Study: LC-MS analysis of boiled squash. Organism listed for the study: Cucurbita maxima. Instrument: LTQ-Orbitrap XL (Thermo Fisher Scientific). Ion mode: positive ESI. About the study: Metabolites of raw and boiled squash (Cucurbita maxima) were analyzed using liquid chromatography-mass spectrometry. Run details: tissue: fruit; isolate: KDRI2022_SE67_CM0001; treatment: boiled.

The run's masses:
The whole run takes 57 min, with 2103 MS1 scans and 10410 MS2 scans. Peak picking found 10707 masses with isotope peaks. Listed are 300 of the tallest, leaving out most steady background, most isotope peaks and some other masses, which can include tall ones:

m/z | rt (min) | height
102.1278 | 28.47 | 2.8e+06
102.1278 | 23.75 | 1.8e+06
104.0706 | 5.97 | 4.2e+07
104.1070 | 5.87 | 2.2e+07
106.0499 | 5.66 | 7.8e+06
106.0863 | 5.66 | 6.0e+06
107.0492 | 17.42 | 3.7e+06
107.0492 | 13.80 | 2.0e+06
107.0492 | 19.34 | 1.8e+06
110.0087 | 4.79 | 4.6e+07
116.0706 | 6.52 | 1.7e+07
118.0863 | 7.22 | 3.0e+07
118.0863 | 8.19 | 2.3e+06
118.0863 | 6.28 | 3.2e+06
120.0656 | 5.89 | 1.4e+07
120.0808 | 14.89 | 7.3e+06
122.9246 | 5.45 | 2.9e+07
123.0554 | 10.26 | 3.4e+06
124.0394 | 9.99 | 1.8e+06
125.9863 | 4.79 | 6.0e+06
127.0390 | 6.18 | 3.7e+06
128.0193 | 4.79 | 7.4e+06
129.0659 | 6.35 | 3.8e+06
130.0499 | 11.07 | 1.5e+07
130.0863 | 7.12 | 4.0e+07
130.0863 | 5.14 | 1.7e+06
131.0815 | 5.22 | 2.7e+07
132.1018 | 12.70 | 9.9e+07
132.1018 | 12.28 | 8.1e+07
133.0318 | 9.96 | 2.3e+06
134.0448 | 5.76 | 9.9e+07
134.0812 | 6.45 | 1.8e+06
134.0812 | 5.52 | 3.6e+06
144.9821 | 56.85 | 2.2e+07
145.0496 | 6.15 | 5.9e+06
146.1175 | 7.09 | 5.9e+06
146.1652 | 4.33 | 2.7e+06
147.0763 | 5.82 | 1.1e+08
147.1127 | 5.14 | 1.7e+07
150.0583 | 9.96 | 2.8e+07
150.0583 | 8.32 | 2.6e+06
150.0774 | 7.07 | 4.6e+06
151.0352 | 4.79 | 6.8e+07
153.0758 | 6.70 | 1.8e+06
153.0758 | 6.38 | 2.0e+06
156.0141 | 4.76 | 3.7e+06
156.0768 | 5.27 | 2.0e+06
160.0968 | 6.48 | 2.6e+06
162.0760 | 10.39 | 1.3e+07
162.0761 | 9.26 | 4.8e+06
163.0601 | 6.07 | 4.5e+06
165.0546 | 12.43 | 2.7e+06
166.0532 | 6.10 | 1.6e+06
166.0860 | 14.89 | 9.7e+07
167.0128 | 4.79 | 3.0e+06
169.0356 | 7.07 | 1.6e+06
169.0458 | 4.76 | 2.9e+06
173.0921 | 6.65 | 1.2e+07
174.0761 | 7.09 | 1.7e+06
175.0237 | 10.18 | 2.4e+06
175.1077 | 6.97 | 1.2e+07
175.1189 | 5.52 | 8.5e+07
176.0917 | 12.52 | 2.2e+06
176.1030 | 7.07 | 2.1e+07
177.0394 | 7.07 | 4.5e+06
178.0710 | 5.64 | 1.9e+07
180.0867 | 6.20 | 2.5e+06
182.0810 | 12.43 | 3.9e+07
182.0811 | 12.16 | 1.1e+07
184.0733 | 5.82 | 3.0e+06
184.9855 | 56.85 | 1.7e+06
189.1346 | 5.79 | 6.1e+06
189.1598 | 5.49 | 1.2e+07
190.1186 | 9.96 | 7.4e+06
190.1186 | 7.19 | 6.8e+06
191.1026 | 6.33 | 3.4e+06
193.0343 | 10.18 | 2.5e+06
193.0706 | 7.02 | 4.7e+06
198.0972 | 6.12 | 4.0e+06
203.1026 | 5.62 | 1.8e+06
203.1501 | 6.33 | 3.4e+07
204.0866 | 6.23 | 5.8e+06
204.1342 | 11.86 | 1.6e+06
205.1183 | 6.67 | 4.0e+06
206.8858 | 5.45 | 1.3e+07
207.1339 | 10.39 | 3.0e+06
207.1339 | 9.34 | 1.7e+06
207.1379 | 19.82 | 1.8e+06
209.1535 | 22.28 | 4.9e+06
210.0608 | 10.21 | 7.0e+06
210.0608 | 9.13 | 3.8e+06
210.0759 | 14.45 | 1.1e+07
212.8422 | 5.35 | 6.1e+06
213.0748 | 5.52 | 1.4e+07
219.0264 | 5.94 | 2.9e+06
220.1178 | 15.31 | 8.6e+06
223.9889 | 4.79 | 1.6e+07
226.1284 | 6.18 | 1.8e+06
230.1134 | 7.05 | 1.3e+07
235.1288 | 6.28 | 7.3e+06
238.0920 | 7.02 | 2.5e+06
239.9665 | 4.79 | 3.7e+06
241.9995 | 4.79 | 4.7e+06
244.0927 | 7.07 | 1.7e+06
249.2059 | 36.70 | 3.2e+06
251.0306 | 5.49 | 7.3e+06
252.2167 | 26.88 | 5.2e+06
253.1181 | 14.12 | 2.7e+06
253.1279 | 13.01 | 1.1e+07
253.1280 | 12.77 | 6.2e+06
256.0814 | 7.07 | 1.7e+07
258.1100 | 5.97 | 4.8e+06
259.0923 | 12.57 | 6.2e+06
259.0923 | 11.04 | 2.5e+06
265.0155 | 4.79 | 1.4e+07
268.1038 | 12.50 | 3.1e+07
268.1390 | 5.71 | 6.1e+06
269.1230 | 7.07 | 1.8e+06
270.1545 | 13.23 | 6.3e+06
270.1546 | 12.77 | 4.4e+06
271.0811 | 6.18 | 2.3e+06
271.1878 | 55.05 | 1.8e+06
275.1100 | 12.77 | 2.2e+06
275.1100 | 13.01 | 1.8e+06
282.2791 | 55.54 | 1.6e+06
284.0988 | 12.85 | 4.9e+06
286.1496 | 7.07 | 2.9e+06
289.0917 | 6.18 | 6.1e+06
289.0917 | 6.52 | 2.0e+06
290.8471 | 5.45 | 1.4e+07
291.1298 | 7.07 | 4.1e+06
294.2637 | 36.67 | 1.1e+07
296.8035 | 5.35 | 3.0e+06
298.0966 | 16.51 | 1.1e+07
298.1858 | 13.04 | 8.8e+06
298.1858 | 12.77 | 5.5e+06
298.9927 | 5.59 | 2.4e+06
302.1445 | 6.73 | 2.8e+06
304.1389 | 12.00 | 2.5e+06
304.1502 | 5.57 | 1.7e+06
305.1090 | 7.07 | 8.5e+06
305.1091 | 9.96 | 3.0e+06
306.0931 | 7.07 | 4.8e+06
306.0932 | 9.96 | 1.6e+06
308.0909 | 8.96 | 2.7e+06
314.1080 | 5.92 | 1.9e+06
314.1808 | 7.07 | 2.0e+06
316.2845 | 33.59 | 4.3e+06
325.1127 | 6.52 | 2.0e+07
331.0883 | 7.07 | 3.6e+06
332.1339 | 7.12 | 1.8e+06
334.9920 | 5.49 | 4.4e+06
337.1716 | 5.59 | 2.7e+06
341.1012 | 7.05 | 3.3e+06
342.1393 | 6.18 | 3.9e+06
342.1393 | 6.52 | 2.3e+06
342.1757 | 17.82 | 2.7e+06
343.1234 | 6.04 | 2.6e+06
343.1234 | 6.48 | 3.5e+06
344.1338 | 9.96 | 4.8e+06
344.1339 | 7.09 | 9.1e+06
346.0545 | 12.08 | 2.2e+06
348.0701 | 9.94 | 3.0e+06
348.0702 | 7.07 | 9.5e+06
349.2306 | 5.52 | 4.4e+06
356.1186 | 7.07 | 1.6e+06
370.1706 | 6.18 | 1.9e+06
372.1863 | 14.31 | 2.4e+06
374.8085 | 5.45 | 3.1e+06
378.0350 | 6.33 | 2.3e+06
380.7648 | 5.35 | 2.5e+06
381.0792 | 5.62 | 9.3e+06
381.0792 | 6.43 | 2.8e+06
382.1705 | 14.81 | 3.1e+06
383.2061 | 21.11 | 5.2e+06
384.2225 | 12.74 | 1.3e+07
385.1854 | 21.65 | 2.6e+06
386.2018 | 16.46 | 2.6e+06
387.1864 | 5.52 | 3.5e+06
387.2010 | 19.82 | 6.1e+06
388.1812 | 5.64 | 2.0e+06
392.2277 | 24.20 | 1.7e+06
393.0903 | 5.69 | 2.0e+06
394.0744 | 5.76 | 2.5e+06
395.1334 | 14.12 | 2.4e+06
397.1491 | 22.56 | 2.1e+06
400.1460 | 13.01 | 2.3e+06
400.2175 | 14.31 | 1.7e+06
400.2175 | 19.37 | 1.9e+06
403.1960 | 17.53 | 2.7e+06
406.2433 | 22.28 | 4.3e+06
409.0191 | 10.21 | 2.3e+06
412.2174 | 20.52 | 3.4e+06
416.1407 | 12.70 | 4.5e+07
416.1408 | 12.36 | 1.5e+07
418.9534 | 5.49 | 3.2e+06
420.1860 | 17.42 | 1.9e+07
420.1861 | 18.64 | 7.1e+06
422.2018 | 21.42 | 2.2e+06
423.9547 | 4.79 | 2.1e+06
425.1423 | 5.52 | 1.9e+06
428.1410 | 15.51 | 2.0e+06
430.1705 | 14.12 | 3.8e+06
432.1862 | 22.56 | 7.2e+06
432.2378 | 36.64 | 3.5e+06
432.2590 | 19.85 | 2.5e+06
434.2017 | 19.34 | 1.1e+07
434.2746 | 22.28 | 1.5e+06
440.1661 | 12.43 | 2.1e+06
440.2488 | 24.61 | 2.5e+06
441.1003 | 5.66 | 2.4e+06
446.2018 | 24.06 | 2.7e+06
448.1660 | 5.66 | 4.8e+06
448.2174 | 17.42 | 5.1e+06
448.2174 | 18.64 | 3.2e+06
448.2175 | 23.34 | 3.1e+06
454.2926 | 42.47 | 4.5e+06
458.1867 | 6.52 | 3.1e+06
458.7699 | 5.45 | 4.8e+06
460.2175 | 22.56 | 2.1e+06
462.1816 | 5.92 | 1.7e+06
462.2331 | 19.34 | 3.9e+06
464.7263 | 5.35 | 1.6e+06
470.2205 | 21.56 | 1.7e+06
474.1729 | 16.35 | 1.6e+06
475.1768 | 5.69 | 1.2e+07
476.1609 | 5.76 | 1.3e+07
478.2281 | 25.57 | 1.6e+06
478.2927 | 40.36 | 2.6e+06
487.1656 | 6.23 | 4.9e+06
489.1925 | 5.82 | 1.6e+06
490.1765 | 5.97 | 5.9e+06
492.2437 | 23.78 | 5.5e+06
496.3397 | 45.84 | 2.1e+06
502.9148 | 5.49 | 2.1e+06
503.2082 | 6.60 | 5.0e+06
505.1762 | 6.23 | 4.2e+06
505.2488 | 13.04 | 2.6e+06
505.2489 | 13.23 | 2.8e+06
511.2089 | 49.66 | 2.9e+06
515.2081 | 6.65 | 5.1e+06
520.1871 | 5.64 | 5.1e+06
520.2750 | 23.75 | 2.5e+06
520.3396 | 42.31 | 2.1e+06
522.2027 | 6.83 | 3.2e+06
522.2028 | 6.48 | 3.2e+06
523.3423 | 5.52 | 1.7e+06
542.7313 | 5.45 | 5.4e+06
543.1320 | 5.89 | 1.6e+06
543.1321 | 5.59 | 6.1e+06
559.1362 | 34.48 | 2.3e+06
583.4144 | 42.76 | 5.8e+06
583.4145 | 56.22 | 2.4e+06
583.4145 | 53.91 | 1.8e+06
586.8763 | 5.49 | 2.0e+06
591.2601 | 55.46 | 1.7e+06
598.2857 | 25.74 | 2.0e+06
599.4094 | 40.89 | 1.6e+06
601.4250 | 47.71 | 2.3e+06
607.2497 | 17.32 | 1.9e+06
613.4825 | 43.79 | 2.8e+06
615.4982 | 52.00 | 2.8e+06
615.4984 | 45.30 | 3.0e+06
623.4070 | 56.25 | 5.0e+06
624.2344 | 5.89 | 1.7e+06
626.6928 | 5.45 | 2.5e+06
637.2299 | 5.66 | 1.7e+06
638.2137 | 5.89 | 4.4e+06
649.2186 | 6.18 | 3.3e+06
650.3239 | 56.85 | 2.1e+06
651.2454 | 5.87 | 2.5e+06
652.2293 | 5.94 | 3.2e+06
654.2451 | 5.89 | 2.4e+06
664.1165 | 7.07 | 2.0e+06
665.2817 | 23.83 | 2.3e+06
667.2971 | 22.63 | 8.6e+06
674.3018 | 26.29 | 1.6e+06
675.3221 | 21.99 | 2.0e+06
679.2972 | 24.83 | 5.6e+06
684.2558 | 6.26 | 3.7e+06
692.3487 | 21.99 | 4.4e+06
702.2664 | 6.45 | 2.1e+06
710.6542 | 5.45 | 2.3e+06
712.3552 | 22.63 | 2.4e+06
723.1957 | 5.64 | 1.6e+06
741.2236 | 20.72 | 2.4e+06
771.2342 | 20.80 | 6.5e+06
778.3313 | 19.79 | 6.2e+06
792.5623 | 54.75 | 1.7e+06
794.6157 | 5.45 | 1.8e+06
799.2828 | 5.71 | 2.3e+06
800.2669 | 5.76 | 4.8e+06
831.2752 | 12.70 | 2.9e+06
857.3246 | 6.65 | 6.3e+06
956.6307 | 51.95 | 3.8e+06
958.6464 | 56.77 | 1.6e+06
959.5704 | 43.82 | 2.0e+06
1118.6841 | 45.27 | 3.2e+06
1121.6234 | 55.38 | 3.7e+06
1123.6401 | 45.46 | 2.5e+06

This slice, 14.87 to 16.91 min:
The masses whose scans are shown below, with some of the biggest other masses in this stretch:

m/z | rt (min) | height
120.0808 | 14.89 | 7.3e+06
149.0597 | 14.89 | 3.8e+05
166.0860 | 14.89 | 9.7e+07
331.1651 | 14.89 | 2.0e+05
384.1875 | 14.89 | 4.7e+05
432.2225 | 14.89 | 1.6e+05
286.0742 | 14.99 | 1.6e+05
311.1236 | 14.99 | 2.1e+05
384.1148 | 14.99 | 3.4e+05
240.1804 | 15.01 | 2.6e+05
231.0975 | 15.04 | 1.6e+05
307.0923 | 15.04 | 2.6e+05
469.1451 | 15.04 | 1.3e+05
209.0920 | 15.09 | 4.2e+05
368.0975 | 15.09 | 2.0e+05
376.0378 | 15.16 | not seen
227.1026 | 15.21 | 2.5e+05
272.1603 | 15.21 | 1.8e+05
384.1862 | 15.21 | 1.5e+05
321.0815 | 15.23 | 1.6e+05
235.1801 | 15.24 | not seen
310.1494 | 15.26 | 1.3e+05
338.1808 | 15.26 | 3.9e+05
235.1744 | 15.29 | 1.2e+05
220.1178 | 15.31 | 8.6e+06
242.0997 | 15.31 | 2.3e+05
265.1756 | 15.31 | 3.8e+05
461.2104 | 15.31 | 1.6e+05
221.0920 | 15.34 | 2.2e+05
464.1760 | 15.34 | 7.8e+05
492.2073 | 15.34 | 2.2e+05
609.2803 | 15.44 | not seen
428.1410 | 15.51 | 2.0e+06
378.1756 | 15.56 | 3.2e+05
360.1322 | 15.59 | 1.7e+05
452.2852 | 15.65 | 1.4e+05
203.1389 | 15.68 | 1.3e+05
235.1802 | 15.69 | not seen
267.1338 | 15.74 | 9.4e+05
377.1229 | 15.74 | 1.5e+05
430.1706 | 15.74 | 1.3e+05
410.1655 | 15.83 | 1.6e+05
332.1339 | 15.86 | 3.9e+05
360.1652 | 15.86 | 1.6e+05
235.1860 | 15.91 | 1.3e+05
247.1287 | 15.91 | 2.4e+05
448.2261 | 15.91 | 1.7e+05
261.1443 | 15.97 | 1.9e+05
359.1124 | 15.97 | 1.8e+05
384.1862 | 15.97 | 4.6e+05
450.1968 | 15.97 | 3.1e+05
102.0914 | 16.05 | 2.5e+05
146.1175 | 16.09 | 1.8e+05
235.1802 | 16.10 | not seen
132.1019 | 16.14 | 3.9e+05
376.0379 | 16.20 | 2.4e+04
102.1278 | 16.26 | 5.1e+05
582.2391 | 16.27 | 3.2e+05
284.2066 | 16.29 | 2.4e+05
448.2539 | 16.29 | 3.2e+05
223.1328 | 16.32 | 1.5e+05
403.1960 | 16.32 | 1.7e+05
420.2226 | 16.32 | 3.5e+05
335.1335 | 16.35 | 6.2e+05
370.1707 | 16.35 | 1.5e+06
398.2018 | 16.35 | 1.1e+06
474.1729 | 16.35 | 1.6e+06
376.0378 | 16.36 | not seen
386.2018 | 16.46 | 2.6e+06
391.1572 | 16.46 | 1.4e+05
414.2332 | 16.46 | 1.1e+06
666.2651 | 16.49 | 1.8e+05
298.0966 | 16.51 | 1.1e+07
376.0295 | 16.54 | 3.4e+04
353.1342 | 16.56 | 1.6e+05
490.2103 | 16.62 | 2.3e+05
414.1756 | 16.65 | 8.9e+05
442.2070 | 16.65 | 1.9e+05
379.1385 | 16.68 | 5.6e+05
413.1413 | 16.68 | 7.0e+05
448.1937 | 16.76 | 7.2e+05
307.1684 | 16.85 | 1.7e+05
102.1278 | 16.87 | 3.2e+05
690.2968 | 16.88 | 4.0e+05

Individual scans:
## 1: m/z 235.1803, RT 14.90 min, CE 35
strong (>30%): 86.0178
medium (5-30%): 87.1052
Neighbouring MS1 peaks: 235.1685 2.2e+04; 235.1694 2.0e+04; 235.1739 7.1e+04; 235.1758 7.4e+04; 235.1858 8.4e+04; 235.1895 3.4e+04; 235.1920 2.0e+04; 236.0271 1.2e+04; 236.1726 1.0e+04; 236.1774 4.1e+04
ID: Ion formula probably C14H23N2O+. Some main peaks are unassigned, so the spectrum may be mixed.

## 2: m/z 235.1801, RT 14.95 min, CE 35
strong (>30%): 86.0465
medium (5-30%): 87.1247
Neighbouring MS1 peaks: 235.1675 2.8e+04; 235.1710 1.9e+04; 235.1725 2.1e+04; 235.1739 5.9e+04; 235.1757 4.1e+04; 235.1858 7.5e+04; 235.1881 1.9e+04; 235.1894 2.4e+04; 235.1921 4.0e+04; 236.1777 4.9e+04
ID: Ion formula probably C14H23N2O+. Confidence 0.61.

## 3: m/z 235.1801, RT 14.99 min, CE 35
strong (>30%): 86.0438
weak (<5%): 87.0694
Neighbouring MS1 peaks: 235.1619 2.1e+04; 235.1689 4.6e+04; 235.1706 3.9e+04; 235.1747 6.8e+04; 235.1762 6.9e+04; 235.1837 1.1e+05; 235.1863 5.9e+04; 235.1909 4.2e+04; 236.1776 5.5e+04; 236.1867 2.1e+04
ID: Ion formula probably C14H23N2O+. Some main peaks are unassigned, so the spectrum may be mixed.

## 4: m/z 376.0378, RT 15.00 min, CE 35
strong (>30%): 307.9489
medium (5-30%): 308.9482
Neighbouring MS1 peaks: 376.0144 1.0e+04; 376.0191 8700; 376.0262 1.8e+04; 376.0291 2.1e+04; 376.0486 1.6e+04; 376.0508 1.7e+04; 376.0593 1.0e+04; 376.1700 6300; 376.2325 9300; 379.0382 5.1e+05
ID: Ion formula C15H17Cl3N3O2+; adduct and structure open. A better scan would help confirm this. Some main peaks are unassigned, so the spectrum may be mixed.

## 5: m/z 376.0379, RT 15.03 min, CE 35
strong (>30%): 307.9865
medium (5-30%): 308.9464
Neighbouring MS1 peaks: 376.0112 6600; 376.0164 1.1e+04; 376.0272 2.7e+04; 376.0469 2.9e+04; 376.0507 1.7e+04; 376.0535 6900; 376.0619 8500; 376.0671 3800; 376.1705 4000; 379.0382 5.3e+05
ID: [M+H]+ of C15H16Cl3N3O2, probably Prochloraz, CCCN(CCOc1c(Cl)cc(Cl)cc1Cl)C(=O)n1ccnc1. A better scan would help confirm this. Confidence 0.82.
Candidates for C15H16Cl3N3O2 [M+H]+, with the chance of each:
- Prochloraz, CCCN(CCOc1c(Cl)cc(Cl)cc1Cl)C(=O)n1ccnc1 (0.82)
- none of these (0.18)

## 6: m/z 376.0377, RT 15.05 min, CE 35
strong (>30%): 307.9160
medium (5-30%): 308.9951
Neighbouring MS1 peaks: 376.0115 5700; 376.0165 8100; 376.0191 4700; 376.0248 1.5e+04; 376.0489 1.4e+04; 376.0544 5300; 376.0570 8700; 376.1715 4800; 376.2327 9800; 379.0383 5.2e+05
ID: Ion formula C15H17Cl3N3O2+; adduct and structure open. A better scan would help confirm this. Some main peaks are unassigned, so the spectrum may be mixed.

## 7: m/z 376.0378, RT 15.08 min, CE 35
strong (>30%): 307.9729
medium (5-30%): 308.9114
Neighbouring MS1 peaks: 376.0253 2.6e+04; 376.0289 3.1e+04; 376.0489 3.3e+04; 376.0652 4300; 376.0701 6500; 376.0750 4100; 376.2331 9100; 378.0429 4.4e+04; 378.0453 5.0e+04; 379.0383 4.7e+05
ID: Tentatively Prochloraz, CCCN(CCOc1c(Cl)cc(Cl)cc1Cl)C(=O)n1ccnc1 or a related isomer (C15H16Cl3N3O2, [M+H]+). Confidence 0.66.
Candidates for C15H16Cl3N3O2 [M+H]+, with the chance of each:
- Prochloraz, CCCN(CCOc1c(Cl)cc(Cl)cc1Cl)C(=O)n1ccnc1 (0.47)
- none of these (0.53)
Peak formulas, by exact mass:
- 307.9729 = C10H9Cl3N3O2+ (C5H8 lost)

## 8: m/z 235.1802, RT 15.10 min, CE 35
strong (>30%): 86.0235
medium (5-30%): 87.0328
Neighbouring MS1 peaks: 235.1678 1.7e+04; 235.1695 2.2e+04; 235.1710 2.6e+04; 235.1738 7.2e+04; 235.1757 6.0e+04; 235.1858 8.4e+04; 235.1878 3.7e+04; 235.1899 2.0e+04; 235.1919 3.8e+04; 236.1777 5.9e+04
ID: Ion formula probably C14H23N2O+. Some main peaks are unassigned, so the spectrum may be mixed.

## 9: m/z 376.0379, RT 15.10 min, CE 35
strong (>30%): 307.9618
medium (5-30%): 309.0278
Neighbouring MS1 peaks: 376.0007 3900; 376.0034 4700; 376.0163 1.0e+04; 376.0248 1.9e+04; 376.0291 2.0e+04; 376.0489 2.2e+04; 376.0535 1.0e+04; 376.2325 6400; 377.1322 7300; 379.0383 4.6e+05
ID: Ion formula probably C15H17Cl3N3O2+. A better scan would help confirm this. Some main peaks are unassigned, so the spectrum may be mixed.

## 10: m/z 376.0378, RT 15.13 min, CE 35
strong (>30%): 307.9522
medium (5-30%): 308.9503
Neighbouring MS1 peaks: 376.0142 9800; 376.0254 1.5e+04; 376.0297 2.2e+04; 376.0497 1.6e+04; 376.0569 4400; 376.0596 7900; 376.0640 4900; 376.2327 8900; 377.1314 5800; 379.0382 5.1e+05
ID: Ion formula C15H17Cl3N3O2+; adduct and structure open. A better scan would help confirm this. Some main peaks are unassigned, so the spectrum may be mixed.

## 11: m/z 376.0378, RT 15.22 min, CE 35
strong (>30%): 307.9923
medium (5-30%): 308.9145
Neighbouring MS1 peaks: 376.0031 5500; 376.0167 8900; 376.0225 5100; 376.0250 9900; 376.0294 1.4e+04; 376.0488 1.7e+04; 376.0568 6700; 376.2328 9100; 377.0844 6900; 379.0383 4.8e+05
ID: Likely inorganic or metal-containing ion. A better scan would help confirm this. Confidence 0.78.

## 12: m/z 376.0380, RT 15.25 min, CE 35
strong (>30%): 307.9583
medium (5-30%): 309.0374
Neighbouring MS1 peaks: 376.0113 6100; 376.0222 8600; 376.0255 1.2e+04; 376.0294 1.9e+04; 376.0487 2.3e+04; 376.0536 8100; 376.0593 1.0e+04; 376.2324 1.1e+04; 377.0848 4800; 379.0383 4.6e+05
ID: Likely inorganic or metal-containing ion. A better scan would help confirm this. Confidence 0.78.

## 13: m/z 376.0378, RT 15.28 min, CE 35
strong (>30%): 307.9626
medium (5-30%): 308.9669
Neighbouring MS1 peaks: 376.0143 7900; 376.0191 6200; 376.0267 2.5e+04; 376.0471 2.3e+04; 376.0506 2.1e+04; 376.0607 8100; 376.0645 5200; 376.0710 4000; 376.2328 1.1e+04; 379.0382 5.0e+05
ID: Likely inorganic or metal-containing ion. A better scan would help confirm this. Confidence 0.78.

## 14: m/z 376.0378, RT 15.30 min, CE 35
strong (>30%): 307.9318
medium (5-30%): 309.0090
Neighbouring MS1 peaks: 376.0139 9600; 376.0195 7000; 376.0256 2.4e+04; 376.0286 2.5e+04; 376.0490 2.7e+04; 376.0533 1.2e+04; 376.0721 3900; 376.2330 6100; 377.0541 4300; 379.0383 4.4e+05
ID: Likely inorganic or metal-containing ion. A better scan would help confirm this. Confidence 0.78.

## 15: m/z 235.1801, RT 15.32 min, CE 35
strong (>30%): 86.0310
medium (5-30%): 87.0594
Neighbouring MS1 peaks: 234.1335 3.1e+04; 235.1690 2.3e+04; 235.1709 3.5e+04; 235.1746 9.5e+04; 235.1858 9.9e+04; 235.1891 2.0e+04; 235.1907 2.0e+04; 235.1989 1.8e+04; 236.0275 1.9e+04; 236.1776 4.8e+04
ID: Ion formula probably C14H23N2O+. Some main peaks are unassigned, so the spectrum may be mixed.

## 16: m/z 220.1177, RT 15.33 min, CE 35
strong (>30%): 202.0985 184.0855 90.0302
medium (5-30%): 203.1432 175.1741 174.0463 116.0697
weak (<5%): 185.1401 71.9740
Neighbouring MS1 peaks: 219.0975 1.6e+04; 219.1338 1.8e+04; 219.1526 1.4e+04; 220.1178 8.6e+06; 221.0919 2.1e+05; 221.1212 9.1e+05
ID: Ion formula probably C9H18NO5+. A better scan would help confirm this. Some main peaks are unassigned, so the spectrum may be mixed.

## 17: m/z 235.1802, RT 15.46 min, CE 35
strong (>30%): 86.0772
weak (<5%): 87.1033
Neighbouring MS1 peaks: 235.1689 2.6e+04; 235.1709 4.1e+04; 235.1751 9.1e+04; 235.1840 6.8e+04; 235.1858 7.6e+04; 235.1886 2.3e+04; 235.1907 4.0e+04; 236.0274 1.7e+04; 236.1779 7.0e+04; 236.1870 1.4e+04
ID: Ion formula probably C14H23N2O+. Some main peaks are unassigned, so the spectrum may be mixed.

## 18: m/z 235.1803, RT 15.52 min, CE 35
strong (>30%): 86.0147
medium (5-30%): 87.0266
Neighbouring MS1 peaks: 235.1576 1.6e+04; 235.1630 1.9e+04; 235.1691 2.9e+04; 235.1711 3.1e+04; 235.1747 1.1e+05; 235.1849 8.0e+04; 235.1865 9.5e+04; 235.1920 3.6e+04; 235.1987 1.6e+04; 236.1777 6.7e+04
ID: Ion formula probably C14H23N2O+. Confidence 0.67.

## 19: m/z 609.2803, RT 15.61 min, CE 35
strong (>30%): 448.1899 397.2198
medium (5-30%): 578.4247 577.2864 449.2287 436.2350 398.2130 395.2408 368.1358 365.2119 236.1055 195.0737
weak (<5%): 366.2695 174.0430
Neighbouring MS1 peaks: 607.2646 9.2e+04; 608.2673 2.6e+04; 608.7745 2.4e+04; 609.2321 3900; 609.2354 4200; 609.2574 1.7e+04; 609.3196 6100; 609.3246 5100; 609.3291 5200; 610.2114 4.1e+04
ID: Ion formula probably C33H41N2O9+. Confidence 0.85.
Peak formulas, by exact mass:
- 236.1055 = C16H14NO+
- 365.2119 = C24H29O3+
- 368.1358 = C17H22NO8+
- 398.2130 = C27H28NO2+
- 436.2350 = C23H34NO7+ (C10H7NO2 lost)
- 448.1899 = C30H26NO3+

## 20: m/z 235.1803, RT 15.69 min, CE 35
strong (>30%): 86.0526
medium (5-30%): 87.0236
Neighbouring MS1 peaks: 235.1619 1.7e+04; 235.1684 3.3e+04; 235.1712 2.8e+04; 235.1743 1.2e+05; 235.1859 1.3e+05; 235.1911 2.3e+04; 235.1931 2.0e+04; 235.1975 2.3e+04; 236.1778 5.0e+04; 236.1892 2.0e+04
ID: Ion formula probably C14H23N2O+. Some main peaks are unassigned, so the spectrum may be mixed.

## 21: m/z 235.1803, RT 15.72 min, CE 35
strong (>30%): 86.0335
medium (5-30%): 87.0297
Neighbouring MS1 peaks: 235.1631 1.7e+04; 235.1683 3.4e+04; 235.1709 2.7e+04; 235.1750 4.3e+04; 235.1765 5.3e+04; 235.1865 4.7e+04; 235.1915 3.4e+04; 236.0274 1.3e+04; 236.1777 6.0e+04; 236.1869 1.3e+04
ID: Ion formula probably C14H23N2O+. Some main peaks are unassigned, so the spectrum may be mixed.

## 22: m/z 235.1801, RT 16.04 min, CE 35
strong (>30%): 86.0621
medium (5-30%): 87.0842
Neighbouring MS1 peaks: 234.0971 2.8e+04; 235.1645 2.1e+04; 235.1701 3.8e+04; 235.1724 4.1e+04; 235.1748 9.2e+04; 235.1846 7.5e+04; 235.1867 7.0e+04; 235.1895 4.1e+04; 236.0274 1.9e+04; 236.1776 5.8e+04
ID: Ion formula probably C14H23N2O+. Some main peaks are unassigned, so the spectrum may be mixed.

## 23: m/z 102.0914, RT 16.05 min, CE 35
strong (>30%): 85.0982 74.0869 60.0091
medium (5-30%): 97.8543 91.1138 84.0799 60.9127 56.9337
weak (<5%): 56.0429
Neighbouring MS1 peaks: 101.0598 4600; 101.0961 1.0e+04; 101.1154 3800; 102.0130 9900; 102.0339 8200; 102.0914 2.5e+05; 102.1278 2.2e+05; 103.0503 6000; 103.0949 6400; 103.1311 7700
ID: Ion formula probably C5H12NO+. Some main peaks are unassigned, so the spectrum may be mixed.

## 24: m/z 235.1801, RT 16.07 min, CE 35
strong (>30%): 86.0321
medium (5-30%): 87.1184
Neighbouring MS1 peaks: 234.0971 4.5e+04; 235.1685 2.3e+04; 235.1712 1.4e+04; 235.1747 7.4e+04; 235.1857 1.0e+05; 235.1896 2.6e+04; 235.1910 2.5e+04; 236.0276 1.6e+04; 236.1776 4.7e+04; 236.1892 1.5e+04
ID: Ion formula probably C14H23N2O+. Some main peaks are unassigned, so the spectrum may be mixed.

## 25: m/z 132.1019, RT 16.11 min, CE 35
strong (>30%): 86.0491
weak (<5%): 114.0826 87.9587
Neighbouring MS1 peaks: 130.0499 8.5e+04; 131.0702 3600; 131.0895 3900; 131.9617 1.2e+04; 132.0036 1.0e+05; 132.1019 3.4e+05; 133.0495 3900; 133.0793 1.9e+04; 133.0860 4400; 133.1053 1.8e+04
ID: Ion formula probably C6H14NO2+. Some main peaks are unassigned, so the spectrum may be mixed.

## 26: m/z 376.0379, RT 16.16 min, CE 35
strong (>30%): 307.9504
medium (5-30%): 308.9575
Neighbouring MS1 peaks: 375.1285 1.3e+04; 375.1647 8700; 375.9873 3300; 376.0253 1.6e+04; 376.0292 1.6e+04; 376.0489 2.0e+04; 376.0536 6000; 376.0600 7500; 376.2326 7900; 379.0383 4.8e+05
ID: Ion formula probably C15H17Cl3N3O2+. A better scan would help confirm this. Some main peaks are unassigned, so the spectrum may be mixed.

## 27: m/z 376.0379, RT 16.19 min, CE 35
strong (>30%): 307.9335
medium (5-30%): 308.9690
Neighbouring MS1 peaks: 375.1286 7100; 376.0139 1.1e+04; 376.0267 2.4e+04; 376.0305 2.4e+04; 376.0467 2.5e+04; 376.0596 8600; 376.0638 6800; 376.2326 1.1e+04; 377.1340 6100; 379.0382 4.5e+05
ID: Ion formula probably C15H17Cl3N3O2+. A better scan would help confirm this. Some main peaks are unassigned, so the spectrum may be mixed.

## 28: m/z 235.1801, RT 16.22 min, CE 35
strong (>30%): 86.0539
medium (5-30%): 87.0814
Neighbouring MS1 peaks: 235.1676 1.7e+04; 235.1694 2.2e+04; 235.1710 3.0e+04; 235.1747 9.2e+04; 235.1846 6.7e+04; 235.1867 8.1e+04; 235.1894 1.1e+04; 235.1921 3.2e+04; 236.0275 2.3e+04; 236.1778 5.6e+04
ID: Ion formula probably C14H23N2O+. Some main peaks are unassigned, so the spectrum may be mixed.

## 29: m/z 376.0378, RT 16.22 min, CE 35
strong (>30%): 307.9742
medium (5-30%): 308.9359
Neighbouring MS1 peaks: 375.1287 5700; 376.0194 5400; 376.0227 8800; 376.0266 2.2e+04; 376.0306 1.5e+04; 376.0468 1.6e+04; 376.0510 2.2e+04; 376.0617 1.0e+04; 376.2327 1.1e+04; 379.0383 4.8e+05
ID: Tentatively Prochloraz, CCCN(CCOc1c(Cl)cc(Cl)cc1Cl)C(=O)n1ccnc1 (C15H16Cl3N3O2, [M+H]+). A better scan would help confirm this. Confidence 0.69.
Candidates for C15H16Cl3N3O2 [M+H]+, with the chance of each:
- Prochloraz, CCCN(CCOc1c(Cl)cc(Cl)cc1Cl)C(=O)n1ccnc1 (0.69)
- none of these (0.31)
Peak formulas, by exact mass:
- 307.9742 = C10H9Cl3N3O2+ (C5H8 lost)

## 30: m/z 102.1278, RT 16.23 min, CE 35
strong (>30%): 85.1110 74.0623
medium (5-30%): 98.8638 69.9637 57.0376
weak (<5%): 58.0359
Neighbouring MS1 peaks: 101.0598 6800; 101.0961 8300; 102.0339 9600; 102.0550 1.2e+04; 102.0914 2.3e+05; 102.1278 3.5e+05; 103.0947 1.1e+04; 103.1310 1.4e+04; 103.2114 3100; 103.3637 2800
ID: Ion formula probably C6H16N+. Some main peaks are unassigned, so the spectrum may be mixed.

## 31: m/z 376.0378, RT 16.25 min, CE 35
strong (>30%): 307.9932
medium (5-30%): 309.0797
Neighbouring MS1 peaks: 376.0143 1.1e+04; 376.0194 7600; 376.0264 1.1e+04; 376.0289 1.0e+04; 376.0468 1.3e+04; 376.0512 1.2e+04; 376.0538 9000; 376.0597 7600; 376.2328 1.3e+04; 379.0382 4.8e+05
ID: Ion formula probably C15H17Cl3N3O2+. A better scan would help confirm this. Some main peaks are unassigned, so the spectrum may be mixed.

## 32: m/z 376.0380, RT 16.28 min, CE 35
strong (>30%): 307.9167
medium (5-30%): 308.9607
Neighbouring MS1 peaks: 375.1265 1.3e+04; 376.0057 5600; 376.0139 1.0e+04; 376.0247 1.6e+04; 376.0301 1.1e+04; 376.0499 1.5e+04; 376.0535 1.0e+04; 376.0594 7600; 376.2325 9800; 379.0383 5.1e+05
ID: Ion formula probably C15H17Cl3N3O2+. A better scan would help confirm this. Some main peaks are unassigned, so the spectrum may be mixed.

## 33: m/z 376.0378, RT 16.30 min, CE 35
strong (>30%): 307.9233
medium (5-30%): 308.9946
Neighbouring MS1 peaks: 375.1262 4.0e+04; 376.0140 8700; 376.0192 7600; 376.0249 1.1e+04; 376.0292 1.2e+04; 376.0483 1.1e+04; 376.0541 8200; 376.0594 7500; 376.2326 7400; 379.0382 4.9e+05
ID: Ion formula probably C15H17Cl3N3O2+. A better scan would help confirm this. Some main peaks are unassigned, so the spectrum may be mixed.

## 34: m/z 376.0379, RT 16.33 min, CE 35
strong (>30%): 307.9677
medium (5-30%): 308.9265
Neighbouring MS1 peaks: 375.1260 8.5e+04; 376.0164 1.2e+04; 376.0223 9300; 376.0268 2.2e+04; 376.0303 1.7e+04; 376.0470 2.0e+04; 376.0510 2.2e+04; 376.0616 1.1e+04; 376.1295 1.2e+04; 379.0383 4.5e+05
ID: Tentatively Prochloraz, CCCN(CCOc1c(Cl)cc(Cl)cc1Cl)C(=O)n1ccnc1 (C15H16Cl3N3O2, [M+H]+). A better scan would help confirm this. Confidence 0.69.
Candidates for C15H16Cl3N3O2 [M+H]+, with the chance of each:
- Prochloraz, CCCN(CCOc1c(Cl)cc(Cl)cc1Cl)C(=O)n1ccnc1 (0.69)
- none of these (0.31)

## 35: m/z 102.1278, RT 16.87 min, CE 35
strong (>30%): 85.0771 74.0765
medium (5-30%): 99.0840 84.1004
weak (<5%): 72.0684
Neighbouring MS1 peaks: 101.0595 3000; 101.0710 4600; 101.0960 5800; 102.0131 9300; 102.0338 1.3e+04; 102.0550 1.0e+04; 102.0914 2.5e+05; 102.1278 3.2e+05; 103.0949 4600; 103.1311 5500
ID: Ion formula probably C6H16N+. Some main peaks are unassigned, so the spectrum may be mixed.

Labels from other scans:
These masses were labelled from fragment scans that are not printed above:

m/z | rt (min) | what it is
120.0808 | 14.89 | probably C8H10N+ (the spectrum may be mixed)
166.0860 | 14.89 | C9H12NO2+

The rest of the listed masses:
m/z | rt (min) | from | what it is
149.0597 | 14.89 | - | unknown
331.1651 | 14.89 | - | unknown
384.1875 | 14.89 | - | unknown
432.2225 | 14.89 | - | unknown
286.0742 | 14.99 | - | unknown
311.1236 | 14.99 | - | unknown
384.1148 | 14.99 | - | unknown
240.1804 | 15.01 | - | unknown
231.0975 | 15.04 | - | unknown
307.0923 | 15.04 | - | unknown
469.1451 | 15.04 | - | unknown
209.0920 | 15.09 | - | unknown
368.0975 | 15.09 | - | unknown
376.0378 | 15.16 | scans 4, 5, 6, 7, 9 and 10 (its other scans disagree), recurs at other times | likely Prochloraz, C15H16Cl3N3O2 [M+H]+ (not in the survey scan, so doubtful) (perhaps background, or a peak's tail)
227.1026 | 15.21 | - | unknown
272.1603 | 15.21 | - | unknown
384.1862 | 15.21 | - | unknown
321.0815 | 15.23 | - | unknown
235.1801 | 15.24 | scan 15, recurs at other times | tentatively C14H23N2O+ (the spectrum may be mixed) (not in the survey scan, so doubtful) (perhaps background, or a peak's tail)
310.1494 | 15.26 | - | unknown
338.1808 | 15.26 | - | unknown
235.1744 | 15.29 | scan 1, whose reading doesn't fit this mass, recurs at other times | unknown (perhaps background, or a peak's tail)
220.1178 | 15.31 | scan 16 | tentatively C9H18NO5+ (the spectrum may be mixed), which with 242.0997 and 461.2104 fits [M+H]+ of C9H17NO5
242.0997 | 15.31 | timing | probably [M+Na]+ of the molecule that gives 220.1178 (tentatively C9H17NO5)
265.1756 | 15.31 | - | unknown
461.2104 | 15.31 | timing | probably [2M+Na]+ of the molecule that gives 220.1178 (tentatively C9H17NO5)
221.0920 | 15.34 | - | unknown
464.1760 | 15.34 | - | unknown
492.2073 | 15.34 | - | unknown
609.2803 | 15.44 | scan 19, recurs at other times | tentatively C33H41N2O9+ (not in the survey scan, so doubtful) (perhaps background, or a peak's tail)
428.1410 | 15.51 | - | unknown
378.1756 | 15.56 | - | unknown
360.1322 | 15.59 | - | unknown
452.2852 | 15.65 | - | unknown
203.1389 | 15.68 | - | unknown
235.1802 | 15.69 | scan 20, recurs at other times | tentatively C14H23N2O+ (the spectrum may be mixed) (not in the survey scan, so doubtful) (perhaps background, or a peak's tail)
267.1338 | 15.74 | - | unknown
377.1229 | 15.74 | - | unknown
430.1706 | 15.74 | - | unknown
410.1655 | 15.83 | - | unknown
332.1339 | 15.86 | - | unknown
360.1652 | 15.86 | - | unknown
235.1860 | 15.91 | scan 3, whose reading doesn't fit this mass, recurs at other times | unknown (perhaps background, or a peak's tail)
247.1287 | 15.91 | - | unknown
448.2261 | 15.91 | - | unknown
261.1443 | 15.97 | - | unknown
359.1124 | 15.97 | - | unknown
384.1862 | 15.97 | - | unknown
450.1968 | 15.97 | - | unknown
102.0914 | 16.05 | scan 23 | tentatively C5H12NO+ (the spectrum may be mixed)
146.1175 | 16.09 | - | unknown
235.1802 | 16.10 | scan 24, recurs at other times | tentatively C14H23N2O+ (the spectrum may be mixed) (not in the survey scan, so doubtful) (perhaps background, or a peak's tail)
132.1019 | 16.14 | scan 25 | tentatively C6H14NO2+ (the spectrum may be mixed)
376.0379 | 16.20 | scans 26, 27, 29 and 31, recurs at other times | tentatively Prochloraz, C15H16Cl3N3O2 [M+H]+ (perhaps background, or a peak's tail)
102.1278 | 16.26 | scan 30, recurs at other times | tentatively C6H16N+ (the spectrum may be mixed) (perhaps background, or a peak's tail)
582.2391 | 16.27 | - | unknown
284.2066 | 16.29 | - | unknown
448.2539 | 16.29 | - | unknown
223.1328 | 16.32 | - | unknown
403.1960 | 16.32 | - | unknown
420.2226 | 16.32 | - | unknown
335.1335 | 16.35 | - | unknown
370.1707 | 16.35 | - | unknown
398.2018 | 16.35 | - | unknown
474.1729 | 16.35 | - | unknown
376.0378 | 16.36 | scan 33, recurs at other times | tentatively C15H17Cl3N3O2+ (the spectrum may be mixed) (not in the survey scan, so doubtful) (perhaps background, or a peak's tail)
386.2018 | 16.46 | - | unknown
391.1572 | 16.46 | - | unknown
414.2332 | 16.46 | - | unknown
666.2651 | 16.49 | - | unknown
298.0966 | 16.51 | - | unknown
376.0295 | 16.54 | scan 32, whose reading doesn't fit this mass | unknown
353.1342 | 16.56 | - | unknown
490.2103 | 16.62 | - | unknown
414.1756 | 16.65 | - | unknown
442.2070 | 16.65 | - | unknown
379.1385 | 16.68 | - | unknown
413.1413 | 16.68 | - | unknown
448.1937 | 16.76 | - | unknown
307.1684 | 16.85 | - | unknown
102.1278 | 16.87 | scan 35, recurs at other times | tentatively C6H16N+ (the spectrum may be mixed) (perhaps background, or a peak's tail)
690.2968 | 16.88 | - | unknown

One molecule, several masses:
- At 15.31 min, 3 masses probably come from one molecule, C9H17NO5: 220.1178 [M+H]+, 242.0997 [M+Na]+ and 461.2104 [2M+Na]+.